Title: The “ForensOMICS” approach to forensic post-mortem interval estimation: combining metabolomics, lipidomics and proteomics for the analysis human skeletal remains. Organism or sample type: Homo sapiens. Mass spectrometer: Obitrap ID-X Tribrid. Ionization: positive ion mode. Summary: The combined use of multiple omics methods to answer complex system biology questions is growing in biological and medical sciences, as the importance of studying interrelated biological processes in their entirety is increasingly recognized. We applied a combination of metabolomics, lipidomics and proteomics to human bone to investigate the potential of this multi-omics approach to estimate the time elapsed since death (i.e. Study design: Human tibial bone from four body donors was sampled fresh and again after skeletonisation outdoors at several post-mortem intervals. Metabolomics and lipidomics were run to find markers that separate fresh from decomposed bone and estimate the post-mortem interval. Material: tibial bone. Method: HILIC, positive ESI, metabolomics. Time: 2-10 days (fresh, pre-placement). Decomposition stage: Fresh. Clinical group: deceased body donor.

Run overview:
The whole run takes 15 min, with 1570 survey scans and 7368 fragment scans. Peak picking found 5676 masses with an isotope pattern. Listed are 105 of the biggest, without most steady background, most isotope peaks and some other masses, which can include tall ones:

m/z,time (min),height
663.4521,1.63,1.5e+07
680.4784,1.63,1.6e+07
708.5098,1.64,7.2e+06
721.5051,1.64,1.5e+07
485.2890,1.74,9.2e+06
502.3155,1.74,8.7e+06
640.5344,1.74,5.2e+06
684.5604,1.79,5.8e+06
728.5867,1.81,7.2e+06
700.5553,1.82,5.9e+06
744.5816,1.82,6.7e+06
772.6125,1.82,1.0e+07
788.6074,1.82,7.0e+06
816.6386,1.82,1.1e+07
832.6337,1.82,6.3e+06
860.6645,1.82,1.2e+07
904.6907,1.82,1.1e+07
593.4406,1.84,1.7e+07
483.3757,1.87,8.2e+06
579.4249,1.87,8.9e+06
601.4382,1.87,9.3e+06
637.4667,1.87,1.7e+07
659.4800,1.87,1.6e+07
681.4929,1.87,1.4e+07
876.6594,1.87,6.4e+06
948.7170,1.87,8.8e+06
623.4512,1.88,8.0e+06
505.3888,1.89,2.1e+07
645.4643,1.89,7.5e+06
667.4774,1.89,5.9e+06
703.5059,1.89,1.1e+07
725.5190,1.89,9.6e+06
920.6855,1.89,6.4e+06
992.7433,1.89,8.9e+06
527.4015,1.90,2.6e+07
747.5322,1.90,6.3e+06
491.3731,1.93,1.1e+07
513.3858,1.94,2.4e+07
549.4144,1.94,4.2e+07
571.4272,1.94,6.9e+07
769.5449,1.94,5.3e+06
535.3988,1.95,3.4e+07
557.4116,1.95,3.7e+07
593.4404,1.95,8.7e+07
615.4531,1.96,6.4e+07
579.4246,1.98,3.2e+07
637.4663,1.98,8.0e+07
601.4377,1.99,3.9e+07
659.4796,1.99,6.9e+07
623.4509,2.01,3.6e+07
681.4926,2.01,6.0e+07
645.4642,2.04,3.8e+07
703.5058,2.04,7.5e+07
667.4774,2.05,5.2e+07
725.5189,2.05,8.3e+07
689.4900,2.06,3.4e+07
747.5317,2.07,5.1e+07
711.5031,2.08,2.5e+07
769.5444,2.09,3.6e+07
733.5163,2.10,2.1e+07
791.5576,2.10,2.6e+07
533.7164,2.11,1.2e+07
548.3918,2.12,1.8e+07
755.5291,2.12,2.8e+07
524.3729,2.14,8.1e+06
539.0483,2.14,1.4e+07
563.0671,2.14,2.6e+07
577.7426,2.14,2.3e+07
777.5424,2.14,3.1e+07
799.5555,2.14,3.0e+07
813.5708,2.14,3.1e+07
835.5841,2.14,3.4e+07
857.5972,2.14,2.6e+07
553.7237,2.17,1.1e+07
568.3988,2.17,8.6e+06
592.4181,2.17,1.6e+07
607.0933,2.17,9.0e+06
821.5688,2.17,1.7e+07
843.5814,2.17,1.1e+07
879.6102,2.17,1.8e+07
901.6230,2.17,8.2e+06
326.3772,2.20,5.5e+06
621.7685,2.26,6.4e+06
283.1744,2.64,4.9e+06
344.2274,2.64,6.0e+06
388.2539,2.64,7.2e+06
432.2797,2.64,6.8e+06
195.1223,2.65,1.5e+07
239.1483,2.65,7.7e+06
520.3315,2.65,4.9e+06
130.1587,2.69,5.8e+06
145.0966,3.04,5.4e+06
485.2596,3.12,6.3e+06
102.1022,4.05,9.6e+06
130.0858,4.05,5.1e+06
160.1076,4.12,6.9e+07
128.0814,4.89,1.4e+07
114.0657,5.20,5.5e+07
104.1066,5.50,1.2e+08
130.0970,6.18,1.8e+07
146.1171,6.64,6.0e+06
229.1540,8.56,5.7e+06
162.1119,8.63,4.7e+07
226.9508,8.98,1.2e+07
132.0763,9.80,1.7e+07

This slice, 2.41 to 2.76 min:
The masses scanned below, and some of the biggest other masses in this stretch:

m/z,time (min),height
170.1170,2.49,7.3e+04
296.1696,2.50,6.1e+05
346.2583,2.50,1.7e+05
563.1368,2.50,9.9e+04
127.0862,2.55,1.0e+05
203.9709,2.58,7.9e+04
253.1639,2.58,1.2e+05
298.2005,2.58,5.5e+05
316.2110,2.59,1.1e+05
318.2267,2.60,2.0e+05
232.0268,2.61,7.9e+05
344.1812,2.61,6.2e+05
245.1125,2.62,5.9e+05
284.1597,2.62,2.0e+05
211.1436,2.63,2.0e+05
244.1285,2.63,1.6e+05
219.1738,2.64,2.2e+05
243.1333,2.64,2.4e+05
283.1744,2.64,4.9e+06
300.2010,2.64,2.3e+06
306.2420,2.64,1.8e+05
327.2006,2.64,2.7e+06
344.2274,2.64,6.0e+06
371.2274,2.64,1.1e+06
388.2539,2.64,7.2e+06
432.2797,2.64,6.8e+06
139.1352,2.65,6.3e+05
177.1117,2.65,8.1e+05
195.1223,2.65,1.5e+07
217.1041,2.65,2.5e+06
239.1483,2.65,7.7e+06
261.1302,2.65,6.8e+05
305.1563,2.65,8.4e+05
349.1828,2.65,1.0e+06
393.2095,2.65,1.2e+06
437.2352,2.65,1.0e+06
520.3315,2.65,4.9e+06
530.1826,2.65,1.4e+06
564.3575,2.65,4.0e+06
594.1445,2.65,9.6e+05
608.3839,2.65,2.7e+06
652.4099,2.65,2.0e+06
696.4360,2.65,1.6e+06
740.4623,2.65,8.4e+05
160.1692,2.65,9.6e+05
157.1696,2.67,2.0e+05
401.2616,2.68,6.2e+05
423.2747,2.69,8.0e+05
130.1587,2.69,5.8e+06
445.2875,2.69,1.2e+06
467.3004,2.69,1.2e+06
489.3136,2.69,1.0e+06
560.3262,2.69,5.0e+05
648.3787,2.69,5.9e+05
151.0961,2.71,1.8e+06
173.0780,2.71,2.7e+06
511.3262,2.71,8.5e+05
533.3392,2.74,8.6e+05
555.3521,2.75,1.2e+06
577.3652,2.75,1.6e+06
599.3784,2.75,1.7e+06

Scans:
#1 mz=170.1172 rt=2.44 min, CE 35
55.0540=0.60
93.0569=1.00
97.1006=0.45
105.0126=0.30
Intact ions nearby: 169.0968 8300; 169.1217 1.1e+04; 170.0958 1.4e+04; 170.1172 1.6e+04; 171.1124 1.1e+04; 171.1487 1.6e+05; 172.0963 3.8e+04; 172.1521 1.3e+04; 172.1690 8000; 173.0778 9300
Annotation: Ion C9H16NO2+, likely [M+H]+ of C9H15NO2; structure open. Confidence 0.73.
Peak assignments: 97.1006 C7H13+ (loss of C2H3NO2); 93.0569 C6H7N+•; 55.0540 C4H7+ (loss of C5H9NO2)

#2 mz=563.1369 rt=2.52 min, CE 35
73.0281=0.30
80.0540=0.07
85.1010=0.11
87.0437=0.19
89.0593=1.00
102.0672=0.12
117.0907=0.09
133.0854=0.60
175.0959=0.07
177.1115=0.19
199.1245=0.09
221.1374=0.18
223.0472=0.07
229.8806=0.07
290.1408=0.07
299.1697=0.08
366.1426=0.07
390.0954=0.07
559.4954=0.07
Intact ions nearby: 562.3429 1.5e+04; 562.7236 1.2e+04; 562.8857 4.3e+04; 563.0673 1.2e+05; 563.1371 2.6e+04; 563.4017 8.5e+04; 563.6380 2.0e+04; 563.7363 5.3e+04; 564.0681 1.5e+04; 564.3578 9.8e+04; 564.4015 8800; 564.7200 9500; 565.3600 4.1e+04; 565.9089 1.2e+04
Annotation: Not annotated. The spectrum may be mixed.

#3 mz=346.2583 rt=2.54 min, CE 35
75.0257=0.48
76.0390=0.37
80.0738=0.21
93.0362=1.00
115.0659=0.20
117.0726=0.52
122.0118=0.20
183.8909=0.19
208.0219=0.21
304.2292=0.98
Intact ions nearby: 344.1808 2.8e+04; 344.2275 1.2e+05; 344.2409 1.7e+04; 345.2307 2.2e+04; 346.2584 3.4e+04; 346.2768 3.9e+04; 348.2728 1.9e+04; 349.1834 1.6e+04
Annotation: Ion formula C18H36NO5+; adduct and structure open. This scan alone may not settle the call. Some main peaks are unassigned, so the spectrum may be mixed. The spectrum may be mixed.

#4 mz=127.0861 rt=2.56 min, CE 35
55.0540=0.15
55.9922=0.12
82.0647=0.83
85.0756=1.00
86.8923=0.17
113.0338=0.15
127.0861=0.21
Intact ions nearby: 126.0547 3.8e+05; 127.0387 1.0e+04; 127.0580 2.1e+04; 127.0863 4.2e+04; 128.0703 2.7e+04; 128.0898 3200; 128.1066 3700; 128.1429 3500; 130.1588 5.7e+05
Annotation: Ion formula C6H11N2O+; adduct and structure open. May be an in-source fragment. Confidence 0.99.
Peak assignments: 127.0861 C6H11N2O+ (precursor); 85.0756 C4H9N2+ (loss of C2H2O); 82.0647 C5H8N+ (loss of CH3NO); 55.0540 C4H7+ (loss of C2H4N2O)

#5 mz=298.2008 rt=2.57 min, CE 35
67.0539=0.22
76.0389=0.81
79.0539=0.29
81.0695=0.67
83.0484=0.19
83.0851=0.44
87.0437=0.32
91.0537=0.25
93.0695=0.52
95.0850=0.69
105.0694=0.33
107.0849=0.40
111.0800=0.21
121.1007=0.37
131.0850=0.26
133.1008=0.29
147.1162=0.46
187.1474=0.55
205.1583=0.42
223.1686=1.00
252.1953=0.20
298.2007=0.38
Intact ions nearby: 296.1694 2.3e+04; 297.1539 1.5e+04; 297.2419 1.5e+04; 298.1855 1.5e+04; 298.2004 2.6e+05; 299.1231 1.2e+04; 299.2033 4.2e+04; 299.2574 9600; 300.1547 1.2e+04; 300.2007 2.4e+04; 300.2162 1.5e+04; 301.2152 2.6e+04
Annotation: Ion formula C16H28NO4+; adduct and structure open. Confidence 1.00. Likely class: Carboxylic acids and derivatives.
Peak assignments: 298.2007 C16H28NO4+ (precursor); 252.1953 C15H26NO2+ (loss of CH2O2); 223.1686 C14H23O2+ (loss of C2H5NO2); 205.1583 C14H21O+ (loss of C2H7NO3); 187.1474 C14H19+; 147.1162 C11H15+ (loss of C5H13NO4); 133.1008 C10H13+ (loss of C6H15NO4); 131.0850 C10H11+; 121.1007 C9H13+ (loss of C7H15NO4); 111.0800 C7H11O+ (loss of C9H17NO3); 107.0849 C8H11+ (loss of C8H17NO4); 105.0694 C8H9+ (loss of C8H19NO4); 95.0850 C7H11+; 93.0695 C7H9+; 91.0537 C7H7+; 87.0437 C4H7O2+; 83.0851 C6H11+; 83.0484 C5H7O+; 81.0695 C6H9+; 79.0539 C6H7+; 76.0389 C2H6NO2+; 67.0539 C5H7+

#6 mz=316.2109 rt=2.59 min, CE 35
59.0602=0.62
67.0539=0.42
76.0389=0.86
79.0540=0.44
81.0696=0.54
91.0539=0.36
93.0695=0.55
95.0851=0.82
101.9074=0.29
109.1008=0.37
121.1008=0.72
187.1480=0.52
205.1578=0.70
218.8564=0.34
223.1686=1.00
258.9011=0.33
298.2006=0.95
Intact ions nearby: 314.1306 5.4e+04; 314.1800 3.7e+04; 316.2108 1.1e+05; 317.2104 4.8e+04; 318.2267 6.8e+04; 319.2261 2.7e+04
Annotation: Ion C16H30NO5+, likely [M+H]+ of C16H29NO5; structure open. Confidence 0.84. Likely class: Carboxylic acids and derivatives.
Peak assignments: 298.2006 C16H28NO4+ (loss of H2O); 223.1686 C14H23O2+ (loss of C2H7NO3); 205.1578 C14H21O+; 187.1480 C14H19+; 121.1008 C9H13+ (loss of C7H17NO5); 109.1008 C8H13+; 95.0851 C7H11+; 93.0695 C7H9+; 91.0539 C7H7+; 81.0696 C6H9+; 79.0540 C6H7+; 76.0389 C2H6NO2+; 67.0539 C5H7+
Chance of each structure for C16H29NO5 [M+H]+: 14-(carboxymethylamino)-14-oxotetradecanoic acid, O=C(O)CCCCCCCCCCCCC(=O)NCC(=O)O (in silico) (0.11); not listed (0.89)

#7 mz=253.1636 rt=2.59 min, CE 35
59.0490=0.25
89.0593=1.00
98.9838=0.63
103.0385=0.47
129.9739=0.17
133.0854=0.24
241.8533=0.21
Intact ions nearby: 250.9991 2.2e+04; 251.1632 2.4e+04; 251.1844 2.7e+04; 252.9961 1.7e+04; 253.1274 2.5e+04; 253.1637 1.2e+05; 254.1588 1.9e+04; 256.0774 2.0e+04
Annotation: Ion C11H25O6+, likely [M+H]+ of C11H24O6; structure open. Confidence 0.98. Likely class: Organooxygen compounds.
Peak assignments: 133.0854 C6H13O3+ (loss of C5H12O3); 103.0385 C4H7O3+; 89.0593 C4H9O2+ (loss of C7H16O4); 59.0490 C3H7O+ (loss of C8H18O5)
Chance of each structure for C11H24O6 [M+H]+: 2,5,8,11,14-Pentaoxahexadecan-16-ol, COCCOCCOCCOCCOCCO (0.09); COCCOCCOCOCCOCCOC (0.03); not listed (0.88)

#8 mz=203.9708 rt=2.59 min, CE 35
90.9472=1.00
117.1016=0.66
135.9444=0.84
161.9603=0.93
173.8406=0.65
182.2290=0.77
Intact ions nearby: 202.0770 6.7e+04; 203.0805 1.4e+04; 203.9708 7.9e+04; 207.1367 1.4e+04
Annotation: Reads as inorganic or metal-containing ion. Confidence 0.65.

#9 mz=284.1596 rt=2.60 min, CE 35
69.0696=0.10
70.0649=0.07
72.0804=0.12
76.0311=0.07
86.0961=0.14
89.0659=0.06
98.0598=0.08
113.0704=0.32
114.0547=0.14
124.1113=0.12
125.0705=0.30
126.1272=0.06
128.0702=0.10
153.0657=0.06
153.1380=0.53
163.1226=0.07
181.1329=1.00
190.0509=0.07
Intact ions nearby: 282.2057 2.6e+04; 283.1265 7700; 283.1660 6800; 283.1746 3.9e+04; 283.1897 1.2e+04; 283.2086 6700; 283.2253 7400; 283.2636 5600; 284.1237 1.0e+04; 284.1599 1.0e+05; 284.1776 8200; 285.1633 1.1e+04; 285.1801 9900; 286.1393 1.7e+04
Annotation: Tentative composition C13H22N3O4+. Another ion of the same compound would help confirm this. Confidence 0.77.
Peak assignments: 181.1329 C10H17N2O+ (loss of C3H5NO3); 163.1226 C10H15N2+ (loss of C3H7NO4); 153.1380 C9H17N2+ (loss of C4H5NO4); 153.0657 C7H9N2O2+ (loss of C6H13NO2); 128.0702 C6H10NO2+ (loss of C7H12N2O2); 126.1272 C8H16N+ (loss of C5H6N2O4); 125.0705 C6H9N2O+ (loss of C7H13NO3); 124.1113 C8H14N+ (loss of C5H8N2O4); 114.0547 C5H8NO2+ (loss of C8H14N2O2); 113.0704 C5H9N2O+ (loss of C8H13NO3); 98.0598 C5H8NO+ (loss of C8H14N2O3); 86.0961 C5H12N+ (loss of C8H10N2O4); 72.0804 C4H10N+; 70.0649 C4H8N+; 69.0696 C5H9+

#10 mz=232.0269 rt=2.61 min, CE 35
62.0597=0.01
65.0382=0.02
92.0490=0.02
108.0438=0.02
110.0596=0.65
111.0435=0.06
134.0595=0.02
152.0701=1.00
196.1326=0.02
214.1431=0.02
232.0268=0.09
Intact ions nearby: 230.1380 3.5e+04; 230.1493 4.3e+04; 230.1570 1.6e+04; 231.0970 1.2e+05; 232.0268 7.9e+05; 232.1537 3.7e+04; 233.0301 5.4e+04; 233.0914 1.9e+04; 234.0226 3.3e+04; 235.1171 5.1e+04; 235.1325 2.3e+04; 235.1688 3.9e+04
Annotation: Putatively Paracetamol sulfate (C8H9NO5S, [M+H]+): CC(=O)Nc1ccc(OS(=O)(=O)O)cc1. Compound class: Organic sulfuric acids and derivatives.
Peak assignments: 232.0268 C8H10NO5S+ (precursor); 152.0701 C8H10NO2+ (*Oc1ccc(NC(C)=O)cc1); 134.0595 C8H8NO+ (*c1ccc(NC(C)=O)cc1); 111.0435 C6H7O2+ (loss of C2H3NO3S); 110.0596 C6H8NO+ (loss of C2H2O4S); 108.0438 C6H6NO+ (loss of C2H4O4S); 92.0490 C6H6N+ (loss of C2H4O5S); 65.0382 C5H5+ (loss of C3H5NO5S)

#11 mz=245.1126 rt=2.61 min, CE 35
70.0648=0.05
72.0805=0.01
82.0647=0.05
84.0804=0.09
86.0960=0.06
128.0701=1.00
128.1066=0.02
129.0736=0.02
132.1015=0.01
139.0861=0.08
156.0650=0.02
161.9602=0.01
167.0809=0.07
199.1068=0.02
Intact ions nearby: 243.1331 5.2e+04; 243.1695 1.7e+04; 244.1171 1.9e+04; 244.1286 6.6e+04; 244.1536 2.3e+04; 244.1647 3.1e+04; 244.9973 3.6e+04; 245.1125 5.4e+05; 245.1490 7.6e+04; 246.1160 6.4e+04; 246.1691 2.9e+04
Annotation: Ion C10H17N2O5+, likely [M+H]+ of C10H16N2O5; structure open. Confidence 0.97. Likely class: Carboxylic acids and derivatives.
Peak assignments: 167.0809 C8H11N2O2+ (loss of C2H6O3); 139.0861 C7H11N2O+ (loss of C3H6O4); 128.0701 C6H10NO2+ (loss of C4H7NO3); 86.0960 C5H12N+ (loss of C5H5NO5); 84.0804 C5H10N+ (loss of C5H7NO5); 82.0647 C5H8N+ (loss of C5H9NO5); 70.0648 C4H8N+ (loss of C6H9NO5)

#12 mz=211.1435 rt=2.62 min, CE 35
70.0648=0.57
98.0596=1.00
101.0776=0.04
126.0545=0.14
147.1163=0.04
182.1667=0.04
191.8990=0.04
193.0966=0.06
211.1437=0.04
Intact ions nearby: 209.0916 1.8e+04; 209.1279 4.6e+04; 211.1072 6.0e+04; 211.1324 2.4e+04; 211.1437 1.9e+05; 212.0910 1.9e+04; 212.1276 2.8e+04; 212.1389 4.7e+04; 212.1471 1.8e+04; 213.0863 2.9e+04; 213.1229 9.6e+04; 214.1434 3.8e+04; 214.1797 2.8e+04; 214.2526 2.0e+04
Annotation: Ion formula C11H19N2O2+; adduct and structure open. Confidence 1.00. Likely class: Carboxylic acids and derivatives.
Peak assignments: 211.1437 C11H19N2O2+ (precursor); 126.0545 C6H8NO2+ (loss of C5H11N); 98.0596 C5H8NO+ (loss of C6H11NO); 70.0648 C4H8N+ (loss of C7H11NO2)

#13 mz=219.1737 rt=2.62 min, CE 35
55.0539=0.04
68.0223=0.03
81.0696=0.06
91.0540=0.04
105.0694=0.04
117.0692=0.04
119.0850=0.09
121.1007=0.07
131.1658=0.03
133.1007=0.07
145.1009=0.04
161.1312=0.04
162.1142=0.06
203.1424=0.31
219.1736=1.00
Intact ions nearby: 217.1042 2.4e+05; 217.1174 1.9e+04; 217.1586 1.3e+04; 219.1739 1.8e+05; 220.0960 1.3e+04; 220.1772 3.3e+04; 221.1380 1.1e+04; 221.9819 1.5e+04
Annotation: Ion formula C15H23O+; adduct and structure open. Confidence 1.00. Likely class: Benzene and substituted derivatives. May be an in-source fragment.
Peak assignments: 219.1736 C15H23O+ (precursor); 203.1424 C14H19O+ (loss of CH4); 161.1312 C12H17+ (loss of C3H6O); 145.1009 C11H13+ (loss of C4H10O); 133.1007 C10H13+ (loss of C5H10O); 121.1007 C9H13+ (loss of C6H10O); 119.0850 C9H11+ (loss of C6H12O); 117.0692 C9H9+ (loss of C6H14O); 105.0694 C8H9+ (loss of C7H14O); 91.0540 C7H7+ (loss of C8H16O); 81.0696 C6H9+ (loss of C9H14O); 55.0539 C4H7+ (loss of C11H16O)

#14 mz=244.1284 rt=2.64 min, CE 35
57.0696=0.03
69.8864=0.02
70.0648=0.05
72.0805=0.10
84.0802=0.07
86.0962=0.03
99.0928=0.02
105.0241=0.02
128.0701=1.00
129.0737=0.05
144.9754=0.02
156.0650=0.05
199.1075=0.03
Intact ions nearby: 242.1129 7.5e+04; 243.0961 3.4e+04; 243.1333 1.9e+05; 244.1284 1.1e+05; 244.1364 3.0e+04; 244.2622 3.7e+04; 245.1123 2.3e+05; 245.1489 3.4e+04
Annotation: Tentative composition C10H18N3O4+. Confidence 0.78.
Peak assignments: 156.0650 C7H10NO3+ (loss of C3H8N2O); 128.0701 C6H10NO2+ (loss of C4H8N2O2); 84.0802 C5H10N+ (loss of C5H8N2O4); 72.0805 C4H10N+ (loss of C6H8N2O4); 70.0648 C4H8N+ (loss of C6H10N2O4)

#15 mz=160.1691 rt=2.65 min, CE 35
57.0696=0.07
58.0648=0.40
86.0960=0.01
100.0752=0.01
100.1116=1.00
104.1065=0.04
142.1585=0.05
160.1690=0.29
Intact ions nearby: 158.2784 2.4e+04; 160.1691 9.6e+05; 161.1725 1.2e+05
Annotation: Ion C9H22NO+, likely [M+H]+ of C9H21NO; structure open. Confidence 0.98.
Peak assignments: 160.1690 C9H22NO+ (precursor); 142.1585 C9H20N+ (loss of H2O); 104.1065 C5H14NO+ (loss of C4H8); 100.1116 C6H14N+ (loss of C3H8O); 58.0648 C3H8N+ (loss of C6H14O); 57.0696 C4H9+ (loss of C5H13NO)
Chance of each structure for C9H21NO [M+H]+: 4-[butyl(methyl)amino]butan-2-ol, CCCCN(C)CCC(C)O (in silico) (0.15); not listed (0.85)

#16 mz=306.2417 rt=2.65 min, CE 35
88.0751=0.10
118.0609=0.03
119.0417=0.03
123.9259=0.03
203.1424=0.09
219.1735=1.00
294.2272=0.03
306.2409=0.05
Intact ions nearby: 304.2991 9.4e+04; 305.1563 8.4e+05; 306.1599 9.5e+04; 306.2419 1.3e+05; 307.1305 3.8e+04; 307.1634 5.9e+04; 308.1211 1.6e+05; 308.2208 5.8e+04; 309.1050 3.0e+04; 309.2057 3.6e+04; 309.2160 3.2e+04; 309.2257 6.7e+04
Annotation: Ion formula C19H32NO2+; adduct and structure open. Confidence 1.00. Likely class: Benzene and substituted derivatives.
Peak assignments: 306.2409 C19H32NO2+ (precursor); 219.1735 C15H23O+ (loss of C4H9NO); 203.1424 C14H19O+ (loss of C5H13NO); 88.0751 C4H10NO+

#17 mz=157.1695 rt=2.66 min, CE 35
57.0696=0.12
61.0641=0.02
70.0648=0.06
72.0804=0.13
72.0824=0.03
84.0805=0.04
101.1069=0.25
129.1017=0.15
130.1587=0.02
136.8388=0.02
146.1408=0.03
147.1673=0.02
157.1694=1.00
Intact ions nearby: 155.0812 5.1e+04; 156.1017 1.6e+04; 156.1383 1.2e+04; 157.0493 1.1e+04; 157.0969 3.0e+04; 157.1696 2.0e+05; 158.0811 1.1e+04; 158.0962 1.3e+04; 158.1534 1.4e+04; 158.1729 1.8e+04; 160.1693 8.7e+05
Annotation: Ion C9H21N2+, likely [M+H]+ of C9H20N2; structure open. Confidence 0.93.
Peak assignments: 157.1694 C9H21N2+ (precursor); 130.1587 C8H20N+ (loss of HCN); 101.1069 C5H13N2+ (loss of C4H8); 84.0805 C5H10N+ (loss of C4H11N); 72.0804 C4H10N+ (loss of C5H11N); 70.0648 C4H8N+ (loss of C5H13N); 57.0696 C4H9+ (loss of C5H12N2)

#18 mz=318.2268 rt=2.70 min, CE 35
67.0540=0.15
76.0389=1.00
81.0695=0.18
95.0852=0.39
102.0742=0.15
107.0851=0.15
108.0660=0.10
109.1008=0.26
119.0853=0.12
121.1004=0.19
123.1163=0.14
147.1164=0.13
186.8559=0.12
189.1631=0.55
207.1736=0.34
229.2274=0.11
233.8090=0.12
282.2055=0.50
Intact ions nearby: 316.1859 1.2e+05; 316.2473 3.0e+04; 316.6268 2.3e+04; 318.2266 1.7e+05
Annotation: Ion C16H32NO5+, likely [M+H]+ of C16H31NO5; structure open. Confidence 0.93. Likely class: Carboxylic acids and derivatives.
Peak assignments: 282.2055 C16H28NO3+ (loss of 2 H2O); 207.1736 C14H23O+; 189.1631 C14H21+; 147.1164 C11H15+; 123.1163 C9H15+ (loss of C7H17NO5); 121.1004 C9H13+; 119.0853 C9H11+; 109.1008 C8H13+; 108.0660 C3H10NO3+; 107.0851 C8H11+; 95.0852 C7H11+; 81.0695 C6H9+; 76.0389 C2H6NO2+; 67.0540 C5H7+

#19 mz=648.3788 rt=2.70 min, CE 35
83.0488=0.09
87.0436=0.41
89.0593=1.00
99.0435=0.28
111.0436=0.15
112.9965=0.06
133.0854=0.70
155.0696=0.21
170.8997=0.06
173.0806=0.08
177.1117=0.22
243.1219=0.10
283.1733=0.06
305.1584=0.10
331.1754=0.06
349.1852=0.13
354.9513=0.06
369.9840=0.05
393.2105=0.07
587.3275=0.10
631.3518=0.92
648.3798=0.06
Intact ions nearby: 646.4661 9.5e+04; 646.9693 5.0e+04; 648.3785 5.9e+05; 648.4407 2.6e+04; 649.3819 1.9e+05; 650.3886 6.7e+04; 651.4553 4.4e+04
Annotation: Ion C28H58NO15+, likely [M+NH4]+ of C28H54O15; structure open. Confidence 0.93.
Peak assignments: 648.3798 C28H58NO15+ (precursor); 631.3518 C28H55O15+ (loss of NH3); 349.1852 C16H29O8+; 305.1584 C14H25O7+; 283.1733 C12H27O7+; 243.1219 C12H19O5+; 177.1117 C8H17O4+; 173.0806 C8H13O4+; 155.0696 C8H11O3+; 133.0854 C6H13O3+; 111.0436 C6H7O2+; 99.0435 C5H7O2+; 89.0593 C4H9O2+; 87.0436 C4H7O2+; 83.0488 C5H7O+
Chance of each structure for C28H54O15 [M+NH4]+: OCCOCCOCCOCCOCCOCCOC1COC2C(OCCOCCOCCOCCOCCO)COC12 (in silico) (0.14); not listed (0.86)

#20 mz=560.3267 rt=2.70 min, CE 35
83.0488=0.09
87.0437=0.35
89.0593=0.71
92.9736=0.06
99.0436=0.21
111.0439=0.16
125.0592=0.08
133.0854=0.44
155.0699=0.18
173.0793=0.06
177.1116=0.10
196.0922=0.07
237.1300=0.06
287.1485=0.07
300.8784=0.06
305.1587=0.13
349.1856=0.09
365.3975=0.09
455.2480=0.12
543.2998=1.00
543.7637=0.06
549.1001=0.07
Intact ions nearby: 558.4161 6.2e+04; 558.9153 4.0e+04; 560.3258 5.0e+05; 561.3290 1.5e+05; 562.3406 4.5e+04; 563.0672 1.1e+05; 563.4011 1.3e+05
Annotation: Ion C24H50NO13+, likely [M+NH4]+ of C24H46O13; structure open. Confidence 0.94.
Peak assignments: 543.2998 C24H47O13+ (loss of NH3); 455.2480 C20H39O11+ (loss of C4H11NO2); 305.1587 C14H25O7+; 287.1485 C14H23O6+; 177.1116 C8H17O4+; 173.0793 C8H13O4+; 155.0699 C8H11O3+; 133.0854 C6H13O3+; 125.0592 C7H9O2+; 111.0439 C6H7O2+; 99.0436 C5H7O2+; 89.0593 C4H9O2+; 87.0437 C4H7O2+; 83.0488 C5H7O+

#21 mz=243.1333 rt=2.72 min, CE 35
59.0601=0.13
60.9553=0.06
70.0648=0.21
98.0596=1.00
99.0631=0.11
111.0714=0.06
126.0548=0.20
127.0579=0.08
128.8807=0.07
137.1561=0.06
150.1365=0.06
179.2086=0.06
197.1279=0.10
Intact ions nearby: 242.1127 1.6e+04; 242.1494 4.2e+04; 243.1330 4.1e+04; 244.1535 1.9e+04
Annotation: Ion C11H19N2O4+, likely [M+H]+ of C11H18N2O4; structure open. Confidence 0.96. Likely class: Carboxylic acids and derivatives.
Peak assignments: 197.1279 C10H17N2O2+ (loss of CH2O2); 126.0548 C6H8NO2+ (loss of C5H11NO2); 98.0596 C5H8NO+ (loss of C6H11NO3); 70.0648 C4H8N+ (loss of C7H11NO4); 59.0601 C2H7N2+ (loss of C9H12O4)
Chance of each structure for C11H18N2O4 [M+H]+: CC(C)C(NC(=O)CN1CCCC1=O)C(=O)O (0.08); CC(C)C(NC(=O)C1CCCN1C=O)C(=O)O (in silico) (0.05); not listed (0.87)

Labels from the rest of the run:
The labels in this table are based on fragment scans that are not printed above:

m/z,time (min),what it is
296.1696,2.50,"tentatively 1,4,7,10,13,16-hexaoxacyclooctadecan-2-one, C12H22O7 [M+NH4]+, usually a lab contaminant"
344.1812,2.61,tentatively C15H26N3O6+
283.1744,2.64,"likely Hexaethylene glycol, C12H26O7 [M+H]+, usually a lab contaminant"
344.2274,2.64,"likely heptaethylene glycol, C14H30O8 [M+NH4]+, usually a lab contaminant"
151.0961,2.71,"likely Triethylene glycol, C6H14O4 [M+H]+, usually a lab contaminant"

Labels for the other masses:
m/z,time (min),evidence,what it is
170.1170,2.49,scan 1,probably C9H15NO2 [M+H]+
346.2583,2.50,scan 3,probably C18H36NO5+ (the spectrum may be mixed)
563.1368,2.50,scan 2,no label
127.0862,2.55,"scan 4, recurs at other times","C6H11N2O+ (perhaps background, or a peak's tail)"
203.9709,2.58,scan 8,probably an inorganic or metal-containing ion
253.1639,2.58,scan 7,probably C11H24O6 [M+H]+
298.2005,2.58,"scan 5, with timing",probably [M+H-H2O]+ of the molecule that gives 316.2110 (C16H29NO5)
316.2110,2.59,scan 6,probably C16H29NO5 [M+H]+
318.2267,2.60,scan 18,probably C16H31NO5 [M+H]+
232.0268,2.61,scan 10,"putatively Paracetamol sulfate, C8H9NO5S [M+H]+"
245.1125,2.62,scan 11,probably C10H16N2O5 [M+H]+
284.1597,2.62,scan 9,tentatively C13H22N3O4+
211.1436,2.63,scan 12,C11H19N2O2+
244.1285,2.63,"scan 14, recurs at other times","tentatively C10H18N3O4+ (perhaps background, or a peak's tail)"
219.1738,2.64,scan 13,C15H23O+
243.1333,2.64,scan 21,probably C11H18N2O4 [M+H]+
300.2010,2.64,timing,"probably [M+NH4]+ of the molecule that gives 283.1744 (likely Hexaethylene glycol), usually a lab contaminant"
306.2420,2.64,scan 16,C19H32NO2+
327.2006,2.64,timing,"probably [M+H]+ of the molecule that gives 344.2274 (likely heptaethylene glycol), usually a lab contaminant"
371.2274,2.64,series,"probably a PEG-type polymer or detergent, one of a series with steps of C2H4O"
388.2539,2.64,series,"probably a PEG-type polymer or detergent, one of a series with steps of C2H4O"
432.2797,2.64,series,"probably a PEG-type polymer or detergent, one of a series with steps of C2H4O"
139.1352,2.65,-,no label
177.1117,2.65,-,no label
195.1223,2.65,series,"probably a PEG-type polymer or detergent, one of a series with steps of C2H4O"
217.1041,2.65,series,"probably a PEG-type polymer or detergent, one of a series with steps of C2H4O"
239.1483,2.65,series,"probably a PEG-type polymer or detergent, one of a series with steps of C2H4O"
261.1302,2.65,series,"probably a PEG-type polymer or detergent, one of a series with steps of C2H4O"
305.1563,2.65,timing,"probably [M+Na]+ of the molecule that gives 283.1744 (likely Hexaethylene glycol), usually a lab contaminant"
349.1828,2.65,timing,"probably [M+Na]+ of the molecule that gives 344.2274 (likely heptaethylene glycol), usually a lab contaminant"
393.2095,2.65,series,"probably a PEG-type polymer or detergent, one of a series with steps of C2H4O"
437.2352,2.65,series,"probably a PEG-type polymer or detergent, one of a series with steps of C2H4O"
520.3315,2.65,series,"probably a PEG-type polymer or detergent, one of a series with steps of C2H4O"
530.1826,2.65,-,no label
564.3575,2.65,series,"probably a PEG-type polymer or detergent, one of a series with steps of C2H4O"
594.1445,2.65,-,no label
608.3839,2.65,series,"probably a PEG-type polymer or detergent, one of a series with steps of C2H4O"
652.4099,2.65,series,"probably a PEG-type polymer or detergent, one of a series with steps of C2H4O"
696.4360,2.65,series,"probably a PEG-type polymer or detergent, one of a series with steps of C2H4O"
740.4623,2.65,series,"probably a PEG-type polymer or detergent, one of a series with steps of C2H4O"
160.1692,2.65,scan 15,probably C9H21NO [M+H]+
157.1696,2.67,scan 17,probably C9H20N2 [M+H]+
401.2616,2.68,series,"probably a PEG-type polymer or detergent, one of a series with steps of C2H4O"
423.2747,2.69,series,"probably a PEG-type polymer or detergent, one of a series with steps of C2H4O"
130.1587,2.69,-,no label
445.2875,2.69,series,"probably a PEG-type polymer or detergent, one of a series with steps of C2H4O"
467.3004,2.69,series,"probably a PEG-type polymer or detergent, one of a series with steps of C2H4O"
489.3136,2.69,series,"probably a PEG-type polymer or detergent, one of a series with steps of C2H4O"
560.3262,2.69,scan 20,"probably C24H46O13 [M+NH4]+, in a PEG-type series, so probably a contaminant"
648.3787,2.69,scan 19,"probably C28H54O15 [M+NH4]+, in a PEG-type series, so probably a contaminant"
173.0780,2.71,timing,"probably [M+Na]+ of the molecule that gives 151.0961 (likely Triethylene glycol), usually a lab contaminant"
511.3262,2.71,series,"probably a PEG-type polymer or detergent, one of a series with steps of C2H4O"
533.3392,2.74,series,"probably a PEG-type polymer or detergent, one of a series with steps of C2H4O"
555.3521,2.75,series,"probably a PEG-type polymer or detergent, one of a series with steps of C2H4O"
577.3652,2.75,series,"probably a PEG-type polymer or detergent, one of a series with steps of C2H4O"
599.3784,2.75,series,"probably a PEG-type polymer or detergent, one of a series with steps of C2H4O"

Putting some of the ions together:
- At 2.59 min, 2 masses probably come from one molecule, C16H29NO5: 316.2110 [M+H]+ and 298.2005 [M+H-H2O]+.
- At 2.64 min, 3 masses probably come from one molecule, likely heptaethylene glycol (C14H30O8), usually a lab contaminant: 344.2274 [M+NH4]+, 327.2006 [M+H]+ and 349.1828 [M+Na]+.
- At 2.64 min, 3 masses probably come from one molecule, likely Hexaethylene glycol (C12H26O7), usually a lab contaminant: 283.1744 [M+H]+, 305.1563 [M+Na]+ and 300.2010 [M+NH4]+.
- At 2.71 min, 2 masses probably come from one molecule, likely Triethylene glycol (C6H14O4), usually a lab contaminant: 151.0961 [M+H]+ and 173.0780 [M+Na]+.